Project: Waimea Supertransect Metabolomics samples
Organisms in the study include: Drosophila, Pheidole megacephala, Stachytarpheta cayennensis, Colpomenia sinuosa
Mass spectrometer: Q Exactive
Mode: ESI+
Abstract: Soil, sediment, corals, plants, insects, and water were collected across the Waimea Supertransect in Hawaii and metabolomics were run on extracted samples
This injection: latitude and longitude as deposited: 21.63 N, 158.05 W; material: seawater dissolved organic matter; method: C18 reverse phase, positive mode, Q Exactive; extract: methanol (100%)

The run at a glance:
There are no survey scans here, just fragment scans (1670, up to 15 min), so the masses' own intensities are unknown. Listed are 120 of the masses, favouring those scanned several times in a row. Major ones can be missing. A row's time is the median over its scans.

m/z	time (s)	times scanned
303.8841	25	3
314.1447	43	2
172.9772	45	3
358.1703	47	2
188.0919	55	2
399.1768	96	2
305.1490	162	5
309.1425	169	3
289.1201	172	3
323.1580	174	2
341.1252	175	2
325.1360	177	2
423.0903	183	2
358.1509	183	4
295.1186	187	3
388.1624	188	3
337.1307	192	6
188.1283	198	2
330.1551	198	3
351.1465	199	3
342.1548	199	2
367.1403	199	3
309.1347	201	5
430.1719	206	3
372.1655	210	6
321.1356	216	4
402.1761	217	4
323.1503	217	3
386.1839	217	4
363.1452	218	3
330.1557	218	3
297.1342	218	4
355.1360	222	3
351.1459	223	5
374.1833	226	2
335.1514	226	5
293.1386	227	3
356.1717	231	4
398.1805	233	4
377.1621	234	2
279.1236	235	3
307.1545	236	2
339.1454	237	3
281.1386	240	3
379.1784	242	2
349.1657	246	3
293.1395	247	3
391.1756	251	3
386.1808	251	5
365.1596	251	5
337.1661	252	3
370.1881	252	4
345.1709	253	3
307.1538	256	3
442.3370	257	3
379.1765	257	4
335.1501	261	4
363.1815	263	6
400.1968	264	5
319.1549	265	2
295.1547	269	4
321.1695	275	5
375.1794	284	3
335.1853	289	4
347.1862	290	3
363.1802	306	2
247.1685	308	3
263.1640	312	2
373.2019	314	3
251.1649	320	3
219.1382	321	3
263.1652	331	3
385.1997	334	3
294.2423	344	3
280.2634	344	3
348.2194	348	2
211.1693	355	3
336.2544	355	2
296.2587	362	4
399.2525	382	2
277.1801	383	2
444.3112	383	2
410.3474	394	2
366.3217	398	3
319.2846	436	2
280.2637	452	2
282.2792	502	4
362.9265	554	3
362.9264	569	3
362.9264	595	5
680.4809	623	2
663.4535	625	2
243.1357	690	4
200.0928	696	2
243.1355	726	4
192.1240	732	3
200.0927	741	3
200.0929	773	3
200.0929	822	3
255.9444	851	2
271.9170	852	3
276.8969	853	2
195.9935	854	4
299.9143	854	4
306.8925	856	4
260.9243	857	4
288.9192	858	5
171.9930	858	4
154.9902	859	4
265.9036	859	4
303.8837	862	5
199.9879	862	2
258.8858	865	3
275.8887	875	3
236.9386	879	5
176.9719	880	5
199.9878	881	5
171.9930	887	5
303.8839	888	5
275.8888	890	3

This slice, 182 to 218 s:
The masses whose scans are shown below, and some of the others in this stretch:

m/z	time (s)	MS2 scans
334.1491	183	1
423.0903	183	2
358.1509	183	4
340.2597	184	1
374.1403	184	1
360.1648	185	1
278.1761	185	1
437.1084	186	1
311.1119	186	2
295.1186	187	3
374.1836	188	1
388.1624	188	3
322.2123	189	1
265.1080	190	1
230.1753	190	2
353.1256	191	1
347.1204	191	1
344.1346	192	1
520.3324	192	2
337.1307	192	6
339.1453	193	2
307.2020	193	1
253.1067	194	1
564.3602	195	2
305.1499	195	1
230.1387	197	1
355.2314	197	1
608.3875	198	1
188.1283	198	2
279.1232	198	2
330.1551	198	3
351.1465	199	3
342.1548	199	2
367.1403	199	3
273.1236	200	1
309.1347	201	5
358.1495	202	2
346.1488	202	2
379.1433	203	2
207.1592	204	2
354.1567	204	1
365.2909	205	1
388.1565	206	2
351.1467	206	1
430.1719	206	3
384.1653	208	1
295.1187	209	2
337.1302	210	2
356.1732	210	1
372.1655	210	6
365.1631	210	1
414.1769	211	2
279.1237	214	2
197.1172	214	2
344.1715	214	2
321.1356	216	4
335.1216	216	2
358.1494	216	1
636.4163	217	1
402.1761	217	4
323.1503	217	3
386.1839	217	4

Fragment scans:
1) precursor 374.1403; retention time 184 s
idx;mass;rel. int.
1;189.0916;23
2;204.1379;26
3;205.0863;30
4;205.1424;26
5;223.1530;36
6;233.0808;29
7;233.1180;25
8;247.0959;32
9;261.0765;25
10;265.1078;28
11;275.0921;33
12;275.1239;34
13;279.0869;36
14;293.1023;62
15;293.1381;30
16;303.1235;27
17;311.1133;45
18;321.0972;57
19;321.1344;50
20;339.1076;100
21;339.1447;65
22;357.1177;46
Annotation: Likely calcium adduct ion: CaC16H29NO4Cl+.

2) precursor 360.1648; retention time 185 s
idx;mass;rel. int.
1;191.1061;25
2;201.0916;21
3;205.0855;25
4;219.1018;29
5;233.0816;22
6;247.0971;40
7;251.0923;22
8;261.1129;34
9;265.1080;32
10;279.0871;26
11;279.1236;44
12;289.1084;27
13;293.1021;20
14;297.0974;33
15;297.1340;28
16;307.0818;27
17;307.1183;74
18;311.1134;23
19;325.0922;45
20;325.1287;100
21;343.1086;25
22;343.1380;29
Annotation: Likely formula C16H22O8 ([M+NH4]+, ion C16H26NO8+). This scan alone may not settle the call.
Assigned peaks:
- 343.1380 C16H23O8+ loss of NH3
- 325.1287 C16H21O7+ loss of H2O + NH3
- 311.1134 C15H19O7+
- 307.1183 C16H19O6+ loss of 2 H2O + NH3
- 297.1340 C15H21O6+ loss of CH5NO2
- 297.0974 C14H17O7+
- 293.1021 C15H17O6+
- 289.1084 C16H17O5+
- 279.1236 C15H19O5+
- 279.0871 C14H15O6+
- 265.1080 C14H17O5+
- 261.1129 C15H17O4+
- 251.0923 C13H15O5+
- 247.0971 C14H15O4+
- 233.0816 C13H13O4+
- 219.1018 C13H15O3+
- 201.0916 C13H13O2+
- 191.1061 C12H15O2+ loss of C4H11NO6

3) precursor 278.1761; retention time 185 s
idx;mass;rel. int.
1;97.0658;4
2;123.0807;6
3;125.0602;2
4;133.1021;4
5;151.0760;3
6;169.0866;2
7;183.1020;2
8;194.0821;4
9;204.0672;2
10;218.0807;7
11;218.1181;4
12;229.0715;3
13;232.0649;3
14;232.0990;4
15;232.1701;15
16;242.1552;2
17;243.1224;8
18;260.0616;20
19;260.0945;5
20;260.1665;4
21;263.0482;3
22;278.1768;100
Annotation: Likely formula C16H23NO3 ([M+H]+, ion C16H24NO3+). This scan alone may not settle the call.
Assigned peaks:
- 278.1768 C16H24NO3+ (precursor)
- 260.1665 C16H22NO2+ loss of H2O
- 242.1552 C16H20NO+ loss of 2 H2O
- 232.1701 C15H22NO+ loss of CH2O2
- 218.1181 C13H16NO2+ loss of C3H8O
- 194.0821 C10H12NO3+ loss of C6H12
- 183.1020 C10H15O3+ loss of C6H9N
- 169.0866 C9H13O3+ loss of C7H11N
- 151.0760 C9H11O2+ loss of C7H13NO
- 133.1021 C10H13+ loss of C6H11NO3
- 125.0602 C7H9O2+ loss of C9H15NO
- 123.0807 C8H11O+ loss of C8H13NO2
- 97.0658 C6H9O+ loss of C10H15NO2

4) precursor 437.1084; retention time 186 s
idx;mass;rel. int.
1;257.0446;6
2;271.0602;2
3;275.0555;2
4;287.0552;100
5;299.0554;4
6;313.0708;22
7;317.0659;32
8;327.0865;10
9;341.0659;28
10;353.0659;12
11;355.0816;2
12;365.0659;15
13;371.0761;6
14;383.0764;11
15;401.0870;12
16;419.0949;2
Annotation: Likely formula C20H20O11 ([M+H]+, ion C20H21O11+). Class: Benzopyrans.
Assigned peaks:
- 401.0870 C20H17O9+ loss of 2 H2O
- 383.0764 C20H15O8+ loss of 3 H2O
- 371.0761 C19H15O8+
- 365.0659 C20H13O7+
- 353.0659 C19H13O7+
- 341.0659 C18H13O7+
- 327.0865 C18H15O6+ loss of C2H6O5
- 317.0659 C16H13O7+ loss of C4H8O4
- 313.0708 C17H13O6+ loss of C3H8O5
- 299.0554 C16H11O6+ loss of C4H10O5
- 287.0552 C15H11O6+ loss of C5H10O5
- 257.0446 C14H9O5+ loss of C6H12O6
Candidates for C20H20O11 [M+H]+, with the chance of each:
- Irisxanthone, COc1c(O)ccc2c(=O)c3c(O)c(C4OC(CO)C(O)C(O)C4O)c(O)cc3oc12, p=0.20
- 7-O-Methylmangiferin, COc1cc2c(=O)c3c(O)c(C4OC(CO)C(O)C(O)C4O)c(O)cc3oc2cc1O, p=0.09
- Homomangiferin, COc1cc2oc3cc(O)c(O)cc3c(=O)c2c(O)c1C1OC(CO)C(O)C(O)C1O, p=0.04
- not listed, p=0.67

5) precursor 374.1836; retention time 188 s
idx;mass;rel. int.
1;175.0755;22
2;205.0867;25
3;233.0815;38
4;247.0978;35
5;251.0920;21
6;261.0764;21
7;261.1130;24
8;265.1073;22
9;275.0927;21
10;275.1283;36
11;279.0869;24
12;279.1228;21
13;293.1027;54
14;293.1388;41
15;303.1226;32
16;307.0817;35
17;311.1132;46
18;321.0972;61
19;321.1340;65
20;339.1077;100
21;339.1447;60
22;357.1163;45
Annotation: Likely formula C17H24O8 ([M+NH4]+, ion C17H28NO8+).
Assigned peaks:
- 339.1447 C17H23O7+ loss of H2O + NH3
- 321.1340 C17H21O6+ loss of 2 H2O + NH3
- 311.1132 C15H19O7+
- 303.1226 C17H19O5+
- 293.1388 C16H21O5+
- 293.1027 C15H17O6+
- 279.1228 C15H19O5+
- 279.0869 C14H15O6+
- 275.1283 C16H19O4+
- 275.0927 C15H15O5+
- 265.1073 C14H17O5+
- 261.1130 C15H17O4+
- 261.0764 C14H13O5+
- 247.0978 C14H15O4+
- 205.0867 C12H13O3+
- 175.0755 C11H11O2+

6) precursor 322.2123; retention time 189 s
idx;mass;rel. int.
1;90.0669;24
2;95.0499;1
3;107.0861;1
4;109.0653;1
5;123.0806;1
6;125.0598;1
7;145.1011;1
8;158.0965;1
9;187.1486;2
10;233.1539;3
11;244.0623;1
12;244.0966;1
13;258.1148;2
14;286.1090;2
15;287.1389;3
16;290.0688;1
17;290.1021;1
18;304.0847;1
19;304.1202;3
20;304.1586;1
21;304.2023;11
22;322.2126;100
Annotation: Best ion formula, uncertain: C17H28N3O3+.
Assigned peaks:
- 322.2126 C17H28N3O3+ (precursor)
- 304.2023 C17H26N3O2+ loss of H2O
- 233.1539 C15H21O2+ loss of C2H7N3O
- 187.1486 C14H19+ loss of C3H9N3O3
- 158.0965 C11H12N+ loss of C6H16N2O3
- 145.1011 C11H13+ loss of C6H15N3O3
- 125.0598 C7H9O2+ loss of C10H19N3O
- 109.0653 C7H9O+
- 95.0499 C6H7O+

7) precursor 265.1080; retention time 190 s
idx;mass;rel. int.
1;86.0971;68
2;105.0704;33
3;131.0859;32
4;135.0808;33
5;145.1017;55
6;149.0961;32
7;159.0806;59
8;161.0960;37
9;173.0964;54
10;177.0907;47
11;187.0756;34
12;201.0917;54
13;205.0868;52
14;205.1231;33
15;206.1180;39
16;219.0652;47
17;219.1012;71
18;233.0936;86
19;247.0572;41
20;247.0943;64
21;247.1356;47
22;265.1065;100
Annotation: Neutral losses: C2H4O2 to 205.0868, CH2O2 + H2O to 201.0917. Low-mass fragments fit 145.1017 C11H13+, 131.0859 C10H11+, 105.0704 C8H9+, 86.0971 C5H12N+. Commonly read as 86.0971 (leucine or isoleucine immonium), though other structures fit. No formula scored well. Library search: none.

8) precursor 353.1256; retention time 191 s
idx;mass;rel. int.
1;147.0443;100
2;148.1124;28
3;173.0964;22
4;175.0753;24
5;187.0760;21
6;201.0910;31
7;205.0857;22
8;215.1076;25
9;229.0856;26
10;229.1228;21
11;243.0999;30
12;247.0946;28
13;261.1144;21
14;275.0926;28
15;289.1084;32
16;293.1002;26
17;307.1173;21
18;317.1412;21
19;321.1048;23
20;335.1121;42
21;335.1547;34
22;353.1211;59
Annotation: Low-mass fragments fit 148.1124 C10H14N+. No formula scored well. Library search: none.

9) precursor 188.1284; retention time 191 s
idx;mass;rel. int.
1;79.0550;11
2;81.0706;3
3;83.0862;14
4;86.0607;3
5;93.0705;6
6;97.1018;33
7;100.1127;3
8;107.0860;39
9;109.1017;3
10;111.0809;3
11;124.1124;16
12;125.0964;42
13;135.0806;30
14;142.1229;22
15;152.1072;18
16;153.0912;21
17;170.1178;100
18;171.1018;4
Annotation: Tentatively 9-amino-9-oxononanoic acid, NC(=O)CCCCCCCC(=O)O (C9H17NO3, [M+H]+). Class: Fatty Acyls.
Assigned peaks:
- 170.1178 C9H16NO2+ loss of H2O
- 153.0912 C9H13O2+ loss of H2O + NH3
- 152.1072 C9H14NO+ loss of 2 H2O
- 142.1229 C8H16NO+ loss of CH2O2
- 135.0806 C9H11O+ loss of 2 H2O + NH3
- 125.0964 C8H13O+ loss of CH5NO2
- 124.1124 C8H14N+ loss of CH2O2 + H2O
- 107.0860 C8H11+
- 97.1018 C7H13+ loss of C2H5NO3
- 93.0705 C7H9+
- 83.0862 C6H11+ loss of C3H7NO3
- 79.0550 C6H7+
Candidates for C9H17NO3 [M+H]+, with the chance of each:
- 9-amino-9-oxononanoic acid, NC(=O)CCCCCCCC(=O)O, p=0.53
- 8-amino-7-oxononanoic acid, CC(N)C(=O)CCCCCC(=O)O, p=0.07
- 8-amino-2-methyl-8-oxooctanoic acid, CC(CCCCCC(N)=O)C(=O)O, p=0.05
- not listed, p=0.35

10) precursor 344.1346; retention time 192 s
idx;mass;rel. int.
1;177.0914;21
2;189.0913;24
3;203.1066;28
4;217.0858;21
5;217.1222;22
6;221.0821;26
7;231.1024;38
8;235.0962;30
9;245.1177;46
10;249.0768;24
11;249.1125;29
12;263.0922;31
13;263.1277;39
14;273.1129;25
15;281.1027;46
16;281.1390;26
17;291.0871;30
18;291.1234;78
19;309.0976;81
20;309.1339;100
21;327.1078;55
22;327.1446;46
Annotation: Reads as metal adduct ion.

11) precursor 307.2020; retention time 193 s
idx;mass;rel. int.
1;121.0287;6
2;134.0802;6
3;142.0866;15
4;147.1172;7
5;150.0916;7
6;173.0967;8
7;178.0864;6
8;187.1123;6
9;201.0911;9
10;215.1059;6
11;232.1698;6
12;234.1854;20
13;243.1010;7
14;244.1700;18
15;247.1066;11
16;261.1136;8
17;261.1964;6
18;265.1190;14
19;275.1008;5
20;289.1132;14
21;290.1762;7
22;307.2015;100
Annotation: Neutral losses: NH3 to 290.1762, CH2O2 to 261.1964, C2H5NO2 to 232.1698. Tentative formulas, best first: C17H27N2O3+, score 0.83. Top candidate: [M+H]+ of C17H26N2O3. Assuming C17H27N2O3+: fragment formulas: 290.1762 C17H24NO3+, 261.1964 C16H25N2O+, 244.1700 C16H22NO+, 234.1854 C15H24NO+, 232.1698 C15H22NO+, 187.1123 C13H15O+, 178.0864 C10H12NO2+, 173.0967 C12H13O+, 150.0916 C9H12NO+, 147.1172 C11H15+, 142.0866 C7H12NO2+, 121.0287 C7H5O2+. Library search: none.

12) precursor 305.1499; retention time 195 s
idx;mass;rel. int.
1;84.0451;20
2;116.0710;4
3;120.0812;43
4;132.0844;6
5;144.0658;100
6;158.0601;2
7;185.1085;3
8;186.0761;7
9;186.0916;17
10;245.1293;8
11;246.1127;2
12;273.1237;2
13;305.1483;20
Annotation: Ion formula C16H21N2O4+; adduct and structure open. Class: Carboxylic acids and derivatives.
Assigned peaks:
- 305.1483 C16H21N2O4+ (precursor)
- 245.1293 C14H17N2O2+ loss of C2H4O2
- 186.0916 C12H12NO+ loss of C4H9NO3
- 186.0761 C8H12NO4+ loss of C8H9N
- 144.0658 C6H10NO3+ loss of C10H11NO
- 120.0812 C8H10N+ loss of C8H11NO4
- 116.0710 C5H10NO2+ loss of C11H11NO2
- 84.0451 C4H6NO+

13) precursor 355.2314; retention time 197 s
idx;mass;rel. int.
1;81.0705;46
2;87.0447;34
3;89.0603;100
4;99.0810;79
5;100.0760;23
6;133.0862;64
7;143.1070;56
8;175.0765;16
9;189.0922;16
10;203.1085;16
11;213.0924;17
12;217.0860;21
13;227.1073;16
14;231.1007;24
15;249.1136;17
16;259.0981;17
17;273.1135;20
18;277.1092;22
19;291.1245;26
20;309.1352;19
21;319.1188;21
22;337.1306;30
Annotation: Likely formula C16H34O8 ([M+H]+, ion C16H35O8+). Class: Organooxygen compounds. This scan alone may not settle the call.
Assigned peaks:
- 189.0922 C12H13O2+
- 175.0765 C11H11O2+
- 143.1070 C8H15O2+
- 133.0862 C6H13O3+
- 99.0810 C6H11O+
- 89.0603 C4H9O2+
- 87.0447 C4H7O2+
- 81.0705 C6H9+
Candidates for C16H34O8 [M+H]+, with the chance of each:
- CCC(CO)(COCCOCCO)COCCOCCOCCO (in silico), p=0.12
- not listed, p=0.88

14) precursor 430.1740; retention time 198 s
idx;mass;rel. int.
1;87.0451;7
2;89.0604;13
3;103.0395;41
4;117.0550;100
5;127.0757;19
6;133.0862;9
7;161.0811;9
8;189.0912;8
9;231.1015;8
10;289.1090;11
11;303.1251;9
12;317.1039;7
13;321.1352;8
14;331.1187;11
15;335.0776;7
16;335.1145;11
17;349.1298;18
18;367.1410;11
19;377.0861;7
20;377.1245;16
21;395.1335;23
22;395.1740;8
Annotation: Likely formula C19H24O10 ([M+NH4]+, ion C19H28NO10+).
Assigned peaks:
- 395.1335 C19H23O9+ loss of H2O + NH3
- 377.1245 C19H21O8+ loss of 2 H2O + NH3
- 367.1410 C18H23O8+ loss of CH5NO2
- 349.1298 C18H21O7+
- 335.1145 C17H19O7+
- 335.0776 C16H15O8+
- 331.1187 C18H19O6+
- 321.1352 C17H21O6+ loss of C2H7NO4
- 317.1039 C17H17O6+
- 303.1251 C17H19O5+
- 289.1090 C16H17O5+
- 231.1015 C14H15O3+ loss of C5H13NO7
- 189.0912 C12H13O2+
- 161.0811 C7H13O4+
- 133.0862 C6H13O3+
- 127.0757 C7H11O2+
- 117.0550 C5H9O3+
- 103.0395 C4H7O3+
- 89.0604 C4H9O2+
- 87.0451 C4H7O2+

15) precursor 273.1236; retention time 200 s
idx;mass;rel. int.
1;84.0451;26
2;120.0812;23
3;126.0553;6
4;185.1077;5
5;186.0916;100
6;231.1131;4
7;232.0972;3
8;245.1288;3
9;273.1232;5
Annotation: Level 4: C15H16N2O3 | [M+H]+.
Assigned peaks:
- 273.1232 C15H17N2O3+ (precursor)
- 231.1131 C13H15N2O2+ loss of C2H2O
- 186.0916 C12H12NO+ loss of C3H5NO2
- 185.1077 C12H13N2+ loss of C3H4O3
- 126.0553 C6H8NO2+ loss of C9H9NO
- 120.0812 C8H10N+ loss of C7H7NO3
- 84.0451 C4H6NO+ loss of C11H11NO2

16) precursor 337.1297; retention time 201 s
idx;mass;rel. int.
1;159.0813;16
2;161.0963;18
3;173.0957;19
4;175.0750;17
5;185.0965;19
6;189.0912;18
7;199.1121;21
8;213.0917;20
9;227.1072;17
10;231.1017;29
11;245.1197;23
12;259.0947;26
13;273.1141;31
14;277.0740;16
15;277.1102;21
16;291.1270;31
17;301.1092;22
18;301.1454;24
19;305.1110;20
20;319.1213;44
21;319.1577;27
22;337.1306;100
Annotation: Ion formula C17H21O7+; adduct and structure open. This scan alone may not settle the call.
Assigned peaks:
- 337.1306 C17H21O7+ (precursor)
- 319.1213 C17H19O6+ loss of H2O
- 301.1092 C17H17O5+ loss of 2 H2O
- 277.1102 C15H17O5+ loss of C2H4O2
- 273.1141 C16H17O4+ loss of CH2O2 + H2O
- 245.1197 C15H17O3+ loss of C2H4O4
- 231.1017 C14H15O3+ loss of C3H6O4
- 227.1072 C15H15O2+ loss of C2H6O5
- 213.0917 C14H13O2+ loss of C3H8O5
- 199.1121 C14H15O+ loss of C3H6O6
- 189.0912 C12H13O2+ loss of C5H8O5
- 185.0965 C13H13O+ loss of C4H8O6
- 175.0750 C11H11O2+ loss of C6H10O5
- 173.0957 C12H13O+ loss of C5H8O6
- 161.0963 C11H13O+ loss of C6H8O6
- 159.0813 C11H11O+ loss of C6H10O6

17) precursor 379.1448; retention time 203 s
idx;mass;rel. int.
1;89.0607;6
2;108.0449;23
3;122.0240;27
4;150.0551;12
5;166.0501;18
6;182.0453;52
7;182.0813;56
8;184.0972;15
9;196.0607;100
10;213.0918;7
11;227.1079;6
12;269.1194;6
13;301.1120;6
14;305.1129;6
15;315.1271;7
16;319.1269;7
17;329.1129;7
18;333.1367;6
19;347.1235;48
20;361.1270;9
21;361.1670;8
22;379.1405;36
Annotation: Likely calcium adduct ion: CaC15H30NO5Cl+.

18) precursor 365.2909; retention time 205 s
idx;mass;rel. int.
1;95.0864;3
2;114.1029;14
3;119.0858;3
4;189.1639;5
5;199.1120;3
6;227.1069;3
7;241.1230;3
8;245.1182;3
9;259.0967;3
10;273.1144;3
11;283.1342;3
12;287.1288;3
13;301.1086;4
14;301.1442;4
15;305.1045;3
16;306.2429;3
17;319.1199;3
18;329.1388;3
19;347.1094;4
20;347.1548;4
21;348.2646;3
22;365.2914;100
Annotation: Neutral losses: NH3 to 348.2646. Tentative formulas, best first: C20H37N4O2+, score 0.68. Assuming C20H37N4O2+: fragments: 348.2646 C20H34N3O2+, 306.2429 C19H32NO2+, 199.1120 C14H15O+, 189.1639 C14H21+, 119.0858 C9H11+, 114.1029 C5H12N3+, 95.0864 C7H11+. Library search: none.

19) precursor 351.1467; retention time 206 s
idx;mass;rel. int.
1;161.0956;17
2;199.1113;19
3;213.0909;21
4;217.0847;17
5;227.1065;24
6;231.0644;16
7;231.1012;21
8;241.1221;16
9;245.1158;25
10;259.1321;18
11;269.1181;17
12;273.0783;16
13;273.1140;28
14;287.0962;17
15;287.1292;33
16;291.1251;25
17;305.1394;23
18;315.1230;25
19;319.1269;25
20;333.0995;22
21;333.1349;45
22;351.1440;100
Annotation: Likely formula C18H22O7 ([M+H]+, ion C18H23O7+). This scan alone may not settle the call.
Assigned peaks:
- 351.1440 C18H23O7+ (precursor)
- 333.1349 C18H21O6+ loss of H2O
- 315.1230 C18H19O5+ loss of 2 H2O
- 305.1394 C17H21O5+ loss of CH2O2
- 291.1251 C16H19O5+ loss of C2H4O2
- 287.1292 C17H19O4+ loss of CH2O2 + H2O
- 273.1140 C16H17O4+ loss of C2H6O3
- 273.0783 C15H13O5+
- 269.1181 C17H17O3+
- 259.1321 C16H19O3+ loss of C2H4O4
- 241.1221 C16H17O2+ loss of C2H6O5
- 231.1012 C14H15O3+ loss of C4H8O4
- 227.1065 C15H15O2+ loss of C3H8O5
- 213.0909 C14H13O2+ loss of C4H10O5
- 199.1113 C14H15O+ loss of C4H8O6

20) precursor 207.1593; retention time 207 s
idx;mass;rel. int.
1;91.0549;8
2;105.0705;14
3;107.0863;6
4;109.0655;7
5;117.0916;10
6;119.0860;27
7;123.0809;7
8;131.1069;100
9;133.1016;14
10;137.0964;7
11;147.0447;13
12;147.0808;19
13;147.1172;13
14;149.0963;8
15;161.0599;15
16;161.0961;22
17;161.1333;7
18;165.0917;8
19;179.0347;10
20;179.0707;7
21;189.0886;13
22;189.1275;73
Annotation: Likely formula C10H22O4 ([M+H]+, ion C10H23O4+).

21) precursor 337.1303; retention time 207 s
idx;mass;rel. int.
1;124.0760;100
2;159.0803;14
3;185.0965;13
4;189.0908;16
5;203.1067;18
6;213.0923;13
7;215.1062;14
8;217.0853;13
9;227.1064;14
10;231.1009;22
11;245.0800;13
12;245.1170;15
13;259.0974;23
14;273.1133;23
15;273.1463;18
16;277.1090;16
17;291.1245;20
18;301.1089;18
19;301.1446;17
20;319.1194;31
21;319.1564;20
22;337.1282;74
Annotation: Ion formula C17H21O7+; adduct and structure open. This scan alone may not settle the call.
Assigned peaks:
- 337.1282 C17H21O7+ (precursor)
- 319.1194 C17H19O6+ loss of H2O
- 301.1089 C17H17O5+ loss of 2 H2O
- 291.1245 C16H19O5+ loss of CH2O2
- 277.1090 C15H17O5+ loss of C2H4O2
- 273.1133 C16H17O4+ loss of CH2O2 + H2O
- 259.0974 C15H15O4+ loss of C2H6O3
- 245.1170 C15H17O3+ loss of C2H4O4
- 231.1009 C14H15O3+ loss of C3H6O4
- 227.1064 C15H15O2+ loss of C2H6O5
- 217.0853 C13H13O3+ loss of C4H8O4
- 215.1062 C14H15O2+ loss of C3H6O5
- 213.0923 C14H13O2+ loss of C3H8O5
- 203.1067 C13H15O2+ loss of C4H6O5
- 189.0908 C12H13O2+ loss of C5H8O5
- 185.0965 C13H13O+ loss of C4H8O6
- 159.0803 C11H11O+ loss of C6H10O6

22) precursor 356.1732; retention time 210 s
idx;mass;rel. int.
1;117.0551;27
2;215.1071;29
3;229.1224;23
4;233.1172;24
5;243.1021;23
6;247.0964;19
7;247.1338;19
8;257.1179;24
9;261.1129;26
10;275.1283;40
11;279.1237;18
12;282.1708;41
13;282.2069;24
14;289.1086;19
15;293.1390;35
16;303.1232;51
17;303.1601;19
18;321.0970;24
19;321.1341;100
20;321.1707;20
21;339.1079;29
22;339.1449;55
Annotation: Likely calcium adduct ion: CaC13H32O8+.

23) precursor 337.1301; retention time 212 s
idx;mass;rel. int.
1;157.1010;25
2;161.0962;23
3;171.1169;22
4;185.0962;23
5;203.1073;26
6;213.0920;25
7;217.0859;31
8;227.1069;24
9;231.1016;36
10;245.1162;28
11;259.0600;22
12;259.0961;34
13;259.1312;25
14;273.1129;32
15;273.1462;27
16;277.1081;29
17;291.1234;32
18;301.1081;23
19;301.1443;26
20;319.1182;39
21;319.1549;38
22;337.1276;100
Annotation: Best ion formula, uncertain: C17H21O7+.
Assigned peaks:
- 337.1276 C17H21O7+ (precursor)
- 319.1182 C17H19O6+ loss of H2O
- 301.1081 C17H17O5+ loss of 2 H2O
- 291.1234 C16H19O5+ loss of CH2O2
- 277.1081 C15H17O5+ loss of C2H4O2
- 273.1129 C16H17O4+ loss of CH2O2 + H2O
- 259.0961 C15H15O4+ loss of C2H6O3
- 259.0600 C14H11O5+
- 231.1016 C14H15O3+ loss of C3H6O4
- 227.1069 C15H15O2+ loss of C2H6O5
- 217.0859 C13H13O3+ loss of C4H8O4
- 213.0920 C14H13O2+ loss of C3H8O5
- 203.1073 C13H15O2+ loss of C4H6O5
- 185.0962 C13H13O+ loss of C4H8O6
- 171.1169 C13H15+ loss of C4H6O7
- 161.0962 C11H13O+ loss of C6H8O6
- 157.1010 C12H13+ loss of C5H8O7

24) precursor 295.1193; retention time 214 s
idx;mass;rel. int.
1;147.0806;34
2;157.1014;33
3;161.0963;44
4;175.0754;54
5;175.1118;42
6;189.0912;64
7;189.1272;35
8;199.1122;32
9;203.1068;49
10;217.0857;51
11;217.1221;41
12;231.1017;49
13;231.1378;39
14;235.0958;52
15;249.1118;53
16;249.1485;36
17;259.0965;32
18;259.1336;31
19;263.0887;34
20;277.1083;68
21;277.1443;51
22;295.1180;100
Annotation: Best ion formula, uncertain: C15H19O6+.
Assigned peaks:
- 295.1180 C15H19O6+ (precursor)
- 277.1083 C15H17O5+ loss of H2O
- 259.0965 C15H15O4+ loss of 2 H2O
- 249.1118 C14H17O4+ loss of CH2O2
- 235.0958 C13H15O4+ loss of C2H4O2
- 231.1017 C14H15O3+ loss of CH2O2 + H2O
- 217.1221 C14H17O2+ loss of CH2O4
- 217.0857 C13H13O3+ loss of C2H6O3
- 203.1068 C13H15O2+ loss of C2H4O4
- 199.1122 C14H15O+ loss of CH4O5
- 189.1272 C13H17O+ loss of C2H2O5
- 189.0912 C12H13O2+ loss of C3H6O4
- 175.1118 C12H15O+ loss of C3H4O5
- 175.0754 C11H11O2+ loss of C4H8O4
- 161.0963 C11H13O+ loss of C4H6O5
- 157.1014 C12H13+ loss of C3H6O6
- 147.0806 C10H11O+ loss of C5H8O5

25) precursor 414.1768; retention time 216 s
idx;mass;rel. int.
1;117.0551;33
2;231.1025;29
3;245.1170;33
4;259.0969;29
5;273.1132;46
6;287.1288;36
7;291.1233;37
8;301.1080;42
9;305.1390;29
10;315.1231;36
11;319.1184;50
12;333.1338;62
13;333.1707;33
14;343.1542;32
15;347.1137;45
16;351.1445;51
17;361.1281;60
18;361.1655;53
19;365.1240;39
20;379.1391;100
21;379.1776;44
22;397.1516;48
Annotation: Likely formula C19H24O9 ([M+NH4]+, ion C19H28NO9+).
Assigned peaks:
- 397.1516 C19H25O9+ loss of NH3
- 379.1391 C19H23O8+ loss of H2O + NH3
- 365.1240 C18H21O8+
- 361.1281 C19H21O7+ loss of 2 H2O + NH3
- 351.1445 C18H23O7+ loss of CH5NO2
- 347.1137 C18H19O7+
- 333.1338 C18H21O6+
- 319.1184 C17H19O6+
- 315.1231 C18H19O5+
- 305.1390 C17H21O5+ loss of C2H7NO4
- 301.1080 C17H17O5+
- 291.1233 C16H19O5+ loss of C3H9NO4
- 287.1288 C17H19O4+
- 273.1132 C16H17O4+
- 245.1170 C15H17O3+ loss of C4H11NO6
- 231.1025 C14H15O3+ loss of C5H13NO6
- 117.0551 C5H9O3+

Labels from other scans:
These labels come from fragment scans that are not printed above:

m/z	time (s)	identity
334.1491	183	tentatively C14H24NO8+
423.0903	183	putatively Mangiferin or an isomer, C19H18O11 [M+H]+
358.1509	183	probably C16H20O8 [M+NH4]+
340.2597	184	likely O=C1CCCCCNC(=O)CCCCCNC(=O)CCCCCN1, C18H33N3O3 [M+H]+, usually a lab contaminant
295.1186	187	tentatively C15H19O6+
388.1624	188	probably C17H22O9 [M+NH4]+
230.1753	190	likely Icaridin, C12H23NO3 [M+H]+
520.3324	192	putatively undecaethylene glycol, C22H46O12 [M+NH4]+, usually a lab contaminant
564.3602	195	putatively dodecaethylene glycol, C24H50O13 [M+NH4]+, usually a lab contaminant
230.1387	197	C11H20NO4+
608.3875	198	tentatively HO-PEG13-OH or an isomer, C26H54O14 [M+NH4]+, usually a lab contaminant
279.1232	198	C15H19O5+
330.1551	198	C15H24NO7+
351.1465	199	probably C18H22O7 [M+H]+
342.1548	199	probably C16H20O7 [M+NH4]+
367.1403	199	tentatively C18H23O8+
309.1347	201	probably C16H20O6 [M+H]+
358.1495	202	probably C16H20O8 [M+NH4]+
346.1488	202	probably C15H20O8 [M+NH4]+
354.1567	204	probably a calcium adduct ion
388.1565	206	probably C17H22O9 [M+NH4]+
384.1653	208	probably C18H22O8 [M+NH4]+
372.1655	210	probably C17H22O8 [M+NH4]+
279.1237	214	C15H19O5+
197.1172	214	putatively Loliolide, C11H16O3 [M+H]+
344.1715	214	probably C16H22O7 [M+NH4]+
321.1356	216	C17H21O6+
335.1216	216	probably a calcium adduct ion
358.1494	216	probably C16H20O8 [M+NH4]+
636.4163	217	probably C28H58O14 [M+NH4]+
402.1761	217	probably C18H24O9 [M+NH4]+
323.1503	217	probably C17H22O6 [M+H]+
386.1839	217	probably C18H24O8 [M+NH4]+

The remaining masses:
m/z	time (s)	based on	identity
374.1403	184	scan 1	probably a calcium adduct ion
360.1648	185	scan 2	probably C16H22O8 [M+NH4]+
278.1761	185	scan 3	probably C16H23NO3 [M+H]+
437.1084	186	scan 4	probably C20H20O11 [M+H]+
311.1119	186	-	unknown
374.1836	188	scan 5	probably C17H24O8 [M+NH4]+
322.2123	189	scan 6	tentatively C17H28N3O3+
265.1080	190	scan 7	unknown
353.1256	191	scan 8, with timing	probably [M+H-H2O]+ of the molecule that gives 388.1624 (C17H22O9)
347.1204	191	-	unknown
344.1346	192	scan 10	probably a metal adduct ion
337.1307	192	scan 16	probably C17H21O7+
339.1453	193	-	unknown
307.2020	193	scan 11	unknown
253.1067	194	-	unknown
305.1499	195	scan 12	C16H21N2O4+
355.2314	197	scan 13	probably C16H34O8 [M+H]+
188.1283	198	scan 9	tentatively 9-amino-9-oxononanoic acid, C9H17NO3 [M+H]+
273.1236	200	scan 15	probably C15H16N2O3 [M+H]+
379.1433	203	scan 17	probably a calcium adduct ion
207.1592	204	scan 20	probably C10H22O4 [M+H]+
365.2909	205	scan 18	unknown
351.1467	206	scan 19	probably C18H22O7 [M+H]+
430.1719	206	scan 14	probably C19H24O10 [M+NH4]+
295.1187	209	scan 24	tentatively C15H19O6+
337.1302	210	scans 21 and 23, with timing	probably [M+H-H2O]+ of the molecule that gives 372.1655 (C17H22O8)
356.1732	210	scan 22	probably a calcium adduct ion
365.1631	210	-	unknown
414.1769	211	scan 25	probably C19H24O9 [M+NH4]+

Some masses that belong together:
- At 188 s, 2 masses probably come from one molecule, C17H22O9: 388.1624 [M+NH4]+ and 353.1256 [M+H-H2O]+.
- At 210 s, 2 masses probably come from one molecule, C17H22O8: 372.1655 [M+NH4]+ and 337.1302 [M+H-H2O]+.